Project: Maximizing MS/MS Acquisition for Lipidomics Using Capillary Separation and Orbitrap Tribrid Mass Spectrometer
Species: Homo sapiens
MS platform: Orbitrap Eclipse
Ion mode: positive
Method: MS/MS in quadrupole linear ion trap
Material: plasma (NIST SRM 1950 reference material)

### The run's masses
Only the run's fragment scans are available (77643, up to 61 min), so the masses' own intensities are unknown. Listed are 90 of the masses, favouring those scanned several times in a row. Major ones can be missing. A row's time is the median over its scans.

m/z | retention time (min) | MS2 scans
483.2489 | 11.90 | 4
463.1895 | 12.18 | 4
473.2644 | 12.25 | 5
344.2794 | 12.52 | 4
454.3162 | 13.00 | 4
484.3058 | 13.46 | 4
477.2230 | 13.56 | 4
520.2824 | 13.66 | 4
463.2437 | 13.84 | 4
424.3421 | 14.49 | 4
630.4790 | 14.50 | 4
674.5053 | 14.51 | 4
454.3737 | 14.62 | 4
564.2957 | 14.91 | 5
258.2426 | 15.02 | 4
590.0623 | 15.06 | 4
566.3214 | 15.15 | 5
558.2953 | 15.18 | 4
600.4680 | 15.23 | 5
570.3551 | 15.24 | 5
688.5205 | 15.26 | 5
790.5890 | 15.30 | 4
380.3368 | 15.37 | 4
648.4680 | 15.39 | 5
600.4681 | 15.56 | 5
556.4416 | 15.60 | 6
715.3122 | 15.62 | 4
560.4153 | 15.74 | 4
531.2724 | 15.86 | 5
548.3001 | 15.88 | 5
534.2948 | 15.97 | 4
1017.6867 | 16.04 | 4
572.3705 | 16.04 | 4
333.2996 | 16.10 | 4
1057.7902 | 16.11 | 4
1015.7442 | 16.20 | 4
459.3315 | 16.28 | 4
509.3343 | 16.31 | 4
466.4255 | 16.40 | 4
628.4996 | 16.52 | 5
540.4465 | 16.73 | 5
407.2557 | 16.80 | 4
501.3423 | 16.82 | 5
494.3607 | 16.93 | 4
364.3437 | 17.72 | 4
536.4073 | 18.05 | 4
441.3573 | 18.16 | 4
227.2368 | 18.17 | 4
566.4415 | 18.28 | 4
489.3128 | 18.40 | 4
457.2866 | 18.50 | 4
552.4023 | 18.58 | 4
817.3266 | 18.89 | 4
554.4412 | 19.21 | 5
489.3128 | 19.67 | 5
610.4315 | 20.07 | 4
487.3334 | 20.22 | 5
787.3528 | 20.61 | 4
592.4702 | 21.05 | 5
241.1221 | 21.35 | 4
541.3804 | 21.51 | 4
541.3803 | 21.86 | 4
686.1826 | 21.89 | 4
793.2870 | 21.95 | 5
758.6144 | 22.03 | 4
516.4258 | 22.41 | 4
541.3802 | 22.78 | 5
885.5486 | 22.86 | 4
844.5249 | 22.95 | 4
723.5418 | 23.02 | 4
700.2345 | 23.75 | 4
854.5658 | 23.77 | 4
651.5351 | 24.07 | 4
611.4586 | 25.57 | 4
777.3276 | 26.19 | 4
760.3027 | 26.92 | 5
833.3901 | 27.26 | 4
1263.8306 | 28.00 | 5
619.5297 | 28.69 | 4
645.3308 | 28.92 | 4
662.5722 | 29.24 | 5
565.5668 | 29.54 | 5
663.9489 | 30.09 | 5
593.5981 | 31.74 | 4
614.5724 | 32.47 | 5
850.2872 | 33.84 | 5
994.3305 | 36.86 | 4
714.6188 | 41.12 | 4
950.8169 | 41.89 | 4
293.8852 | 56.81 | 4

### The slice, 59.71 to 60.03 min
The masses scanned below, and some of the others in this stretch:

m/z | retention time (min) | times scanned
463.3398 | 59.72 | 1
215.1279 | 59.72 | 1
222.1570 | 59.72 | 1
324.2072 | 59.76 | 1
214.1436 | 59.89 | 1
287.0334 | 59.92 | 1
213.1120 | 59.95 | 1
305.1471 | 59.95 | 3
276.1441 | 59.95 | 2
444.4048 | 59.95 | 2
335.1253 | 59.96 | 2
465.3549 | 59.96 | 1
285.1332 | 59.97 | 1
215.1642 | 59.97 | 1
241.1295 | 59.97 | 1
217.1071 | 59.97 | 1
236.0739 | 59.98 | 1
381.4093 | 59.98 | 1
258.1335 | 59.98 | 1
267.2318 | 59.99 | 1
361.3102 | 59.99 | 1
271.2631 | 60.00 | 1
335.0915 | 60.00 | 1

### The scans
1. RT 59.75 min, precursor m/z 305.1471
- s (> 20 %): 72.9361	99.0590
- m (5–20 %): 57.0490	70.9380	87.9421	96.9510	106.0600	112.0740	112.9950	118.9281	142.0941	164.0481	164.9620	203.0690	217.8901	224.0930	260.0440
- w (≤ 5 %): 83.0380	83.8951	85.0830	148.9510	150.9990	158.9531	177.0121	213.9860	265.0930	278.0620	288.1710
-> Tentative composition C14H22N2NaO4+. This scan alone may not settle the call. Much of the strong signal is not assigned to this ion.

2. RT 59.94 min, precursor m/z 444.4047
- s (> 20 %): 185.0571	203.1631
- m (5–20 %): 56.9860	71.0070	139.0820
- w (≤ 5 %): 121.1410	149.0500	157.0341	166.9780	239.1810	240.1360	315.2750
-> Tentative composition C26H54NO4+. This scan alone may not settle the call. Confidence 0.83.
Candidates for C26H50O4 [M+NH4]+, with the chance of each:
  0.20 Dioctyl sebacate, CCCCCCCCOC(=O)CCCCCCCCC(=O)OCCCCCCCC
  0.07 10-O-octan-2-yl 1-O-octyl decanedioate, CCCCCCCCOC(=O)CCCCCCCCC(=O)OC(C)CCCCCC
  0.04 dioctan-2-yl decanedioate, CCCCCCC(C)OC(=O)CCCCCCCCC(=O)OC(C)CCCCCC
  0.04 10-O-heptan-2-yl 1-O-nonyl decanedioate, CCCCCCCCCOC(=O)CCCCCCCCC(=O)OC(C)CCCCC
  0.03 10-O-decan-2-yl 1-O-hexyl decanedioate, CCCCCCCCC(C)OC(=O)CCCCCCCCC(=O)OCCCCCC
  0.62 not listed

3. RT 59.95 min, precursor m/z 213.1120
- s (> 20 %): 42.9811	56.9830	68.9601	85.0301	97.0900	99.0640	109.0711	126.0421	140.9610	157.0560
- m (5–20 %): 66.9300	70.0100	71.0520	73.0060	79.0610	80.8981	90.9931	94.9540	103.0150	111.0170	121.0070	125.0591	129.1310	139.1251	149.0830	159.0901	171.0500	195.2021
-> Tentative composition C11H17O4+. This ion alone may not settle the call. Much of the strong signal is not assigned to this ion.

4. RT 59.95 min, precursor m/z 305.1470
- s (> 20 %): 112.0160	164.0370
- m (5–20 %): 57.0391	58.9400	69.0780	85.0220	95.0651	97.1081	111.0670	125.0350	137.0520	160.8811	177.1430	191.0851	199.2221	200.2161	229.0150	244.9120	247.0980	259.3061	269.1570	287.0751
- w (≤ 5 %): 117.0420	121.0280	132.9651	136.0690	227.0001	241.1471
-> Tentative composition C14H22N2NaO4+. This scan alone may not settle the call.

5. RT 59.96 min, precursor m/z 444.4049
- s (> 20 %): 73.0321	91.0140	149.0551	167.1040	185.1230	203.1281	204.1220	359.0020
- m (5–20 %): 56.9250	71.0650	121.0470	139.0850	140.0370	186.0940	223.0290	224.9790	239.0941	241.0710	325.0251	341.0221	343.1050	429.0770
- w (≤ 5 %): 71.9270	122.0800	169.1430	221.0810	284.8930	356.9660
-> Assigned ions: 204.1220 C9H18NO4+, 203.1281 C10H19O4+. Tentative composition C26H54NO4+. Much of the strong signal is not assigned to this ion.

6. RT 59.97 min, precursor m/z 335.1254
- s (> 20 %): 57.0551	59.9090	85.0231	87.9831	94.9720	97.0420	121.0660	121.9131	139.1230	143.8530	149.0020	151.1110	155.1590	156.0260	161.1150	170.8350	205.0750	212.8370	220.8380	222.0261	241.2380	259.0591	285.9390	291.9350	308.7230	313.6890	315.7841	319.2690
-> No annotation.

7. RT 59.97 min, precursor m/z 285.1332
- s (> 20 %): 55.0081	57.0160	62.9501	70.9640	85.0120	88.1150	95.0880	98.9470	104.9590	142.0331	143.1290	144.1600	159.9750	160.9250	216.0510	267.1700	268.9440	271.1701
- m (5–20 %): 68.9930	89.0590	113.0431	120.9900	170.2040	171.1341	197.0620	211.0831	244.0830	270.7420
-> Unassigned.

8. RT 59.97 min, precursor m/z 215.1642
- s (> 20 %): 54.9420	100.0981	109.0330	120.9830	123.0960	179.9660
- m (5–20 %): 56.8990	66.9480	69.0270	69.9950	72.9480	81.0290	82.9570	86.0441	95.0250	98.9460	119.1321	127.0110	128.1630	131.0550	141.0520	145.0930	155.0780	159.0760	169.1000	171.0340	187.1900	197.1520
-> Mass differences fit H2O to 197.1520.

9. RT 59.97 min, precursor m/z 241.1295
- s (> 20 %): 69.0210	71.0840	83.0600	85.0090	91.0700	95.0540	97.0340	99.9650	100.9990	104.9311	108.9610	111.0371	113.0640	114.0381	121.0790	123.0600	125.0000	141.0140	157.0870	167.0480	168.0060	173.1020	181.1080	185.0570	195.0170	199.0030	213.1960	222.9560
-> Mass differences fit C2H4O2 to 181.1080.

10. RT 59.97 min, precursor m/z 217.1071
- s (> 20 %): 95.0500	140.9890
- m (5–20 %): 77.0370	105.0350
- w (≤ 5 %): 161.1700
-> Tentative composition C10H17O5+. This ion alone may not settle the call.

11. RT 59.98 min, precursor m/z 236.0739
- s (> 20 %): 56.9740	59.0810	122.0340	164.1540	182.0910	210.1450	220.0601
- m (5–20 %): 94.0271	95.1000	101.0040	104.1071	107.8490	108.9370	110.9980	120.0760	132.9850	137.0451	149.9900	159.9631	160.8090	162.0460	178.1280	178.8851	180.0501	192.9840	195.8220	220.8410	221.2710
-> Tentative composition C12H14NO2S+. This scan alone may not settle the call. Much of the strong signal is not assigned to this ion.

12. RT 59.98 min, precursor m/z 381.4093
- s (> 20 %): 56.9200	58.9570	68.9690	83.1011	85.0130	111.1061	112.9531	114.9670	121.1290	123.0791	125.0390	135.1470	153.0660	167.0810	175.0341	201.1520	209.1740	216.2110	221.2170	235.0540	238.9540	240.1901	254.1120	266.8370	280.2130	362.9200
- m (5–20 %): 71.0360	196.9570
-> Unassigned.

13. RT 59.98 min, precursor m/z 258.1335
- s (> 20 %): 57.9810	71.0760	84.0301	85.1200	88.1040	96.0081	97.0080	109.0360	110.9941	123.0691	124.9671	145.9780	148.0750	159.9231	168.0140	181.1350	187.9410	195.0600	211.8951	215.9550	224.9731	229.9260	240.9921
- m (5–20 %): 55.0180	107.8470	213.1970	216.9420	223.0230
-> No annotation.

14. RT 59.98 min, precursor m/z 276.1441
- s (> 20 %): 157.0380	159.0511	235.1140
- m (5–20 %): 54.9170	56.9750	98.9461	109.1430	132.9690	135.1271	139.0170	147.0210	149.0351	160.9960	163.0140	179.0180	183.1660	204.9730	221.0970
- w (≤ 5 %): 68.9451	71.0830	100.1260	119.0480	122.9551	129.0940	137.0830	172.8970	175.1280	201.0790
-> Tentative composition C12H22NO6+. The call may need more than this one scan. Much of the strong signal is not assigned to this ion.

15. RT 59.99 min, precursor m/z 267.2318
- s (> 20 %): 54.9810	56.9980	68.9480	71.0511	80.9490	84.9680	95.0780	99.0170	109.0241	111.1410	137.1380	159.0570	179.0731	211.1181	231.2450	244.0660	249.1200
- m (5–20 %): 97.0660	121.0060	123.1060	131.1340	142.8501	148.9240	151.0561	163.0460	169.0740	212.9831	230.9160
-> Tentative composition C17H31O2+. Much of the strong signal is not assigned to this ion.

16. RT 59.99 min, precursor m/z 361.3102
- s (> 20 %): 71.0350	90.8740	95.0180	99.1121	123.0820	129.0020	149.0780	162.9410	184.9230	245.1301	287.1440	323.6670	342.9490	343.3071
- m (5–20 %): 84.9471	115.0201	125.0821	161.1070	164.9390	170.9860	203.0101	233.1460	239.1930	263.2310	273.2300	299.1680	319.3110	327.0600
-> Unknown.

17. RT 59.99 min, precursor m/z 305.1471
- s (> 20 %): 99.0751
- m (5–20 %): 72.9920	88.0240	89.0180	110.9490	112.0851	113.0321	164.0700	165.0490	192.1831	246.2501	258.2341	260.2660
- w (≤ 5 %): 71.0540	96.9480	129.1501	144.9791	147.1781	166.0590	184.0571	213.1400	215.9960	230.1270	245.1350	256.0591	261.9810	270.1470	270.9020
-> Tentative composition C14H22N2NaO4+. This scan alone may not settle the call.

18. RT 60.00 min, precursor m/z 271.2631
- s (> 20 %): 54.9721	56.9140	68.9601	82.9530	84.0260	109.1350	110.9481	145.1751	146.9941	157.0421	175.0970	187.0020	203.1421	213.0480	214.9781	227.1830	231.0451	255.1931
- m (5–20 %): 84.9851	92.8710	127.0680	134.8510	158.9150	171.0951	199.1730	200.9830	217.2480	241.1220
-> Tentative composition C17H35O2+. Much of the strong signal is not assigned to this ion.

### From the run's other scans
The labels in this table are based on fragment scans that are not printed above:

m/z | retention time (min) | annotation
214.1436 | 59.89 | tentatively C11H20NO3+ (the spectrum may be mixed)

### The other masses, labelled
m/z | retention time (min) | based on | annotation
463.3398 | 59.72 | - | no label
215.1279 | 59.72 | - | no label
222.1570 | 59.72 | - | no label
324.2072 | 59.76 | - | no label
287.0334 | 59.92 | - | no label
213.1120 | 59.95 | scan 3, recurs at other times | tentatively C11H17O4+ (the spectrum may be mixed) (perhaps background, or a peak's tail)
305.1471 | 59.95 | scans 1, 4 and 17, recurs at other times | tentatively C14H22N2NaO4+ (the spectrum may be mixed) (perhaps background, or a peak's tail)
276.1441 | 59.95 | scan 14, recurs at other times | tentatively C12H22NO6+ (the spectrum may be mixed) (perhaps background, or a peak's tail)
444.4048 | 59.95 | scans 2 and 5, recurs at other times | tentatively C26H54NO4+ (perhaps background, or a peak's tail)
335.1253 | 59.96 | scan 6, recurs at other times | no label (perhaps background, or a peak's tail)
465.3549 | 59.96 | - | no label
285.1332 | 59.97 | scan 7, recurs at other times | no label (perhaps background, or a peak's tail)
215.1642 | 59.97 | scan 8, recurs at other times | no label (perhaps background, or a peak's tail)
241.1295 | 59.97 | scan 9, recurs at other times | no label (perhaps background, or a peak's tail)
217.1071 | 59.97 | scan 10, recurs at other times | tentatively C10H17O5+ (perhaps background, or a peak's tail)
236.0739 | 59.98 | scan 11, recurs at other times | tentatively C12H14NO2S+ (the spectrum may be mixed) (perhaps background, or a peak's tail)
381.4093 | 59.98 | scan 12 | no label
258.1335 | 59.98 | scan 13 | no label
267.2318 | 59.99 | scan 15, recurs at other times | tentatively C17H31O2+ (the spectrum may be mixed) (perhaps background, or a peak's tail)
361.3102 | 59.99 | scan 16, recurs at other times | no label (perhaps background, or a peak's tail)
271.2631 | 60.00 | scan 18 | tentatively C17H35O2+ (the spectrum may be mixed)
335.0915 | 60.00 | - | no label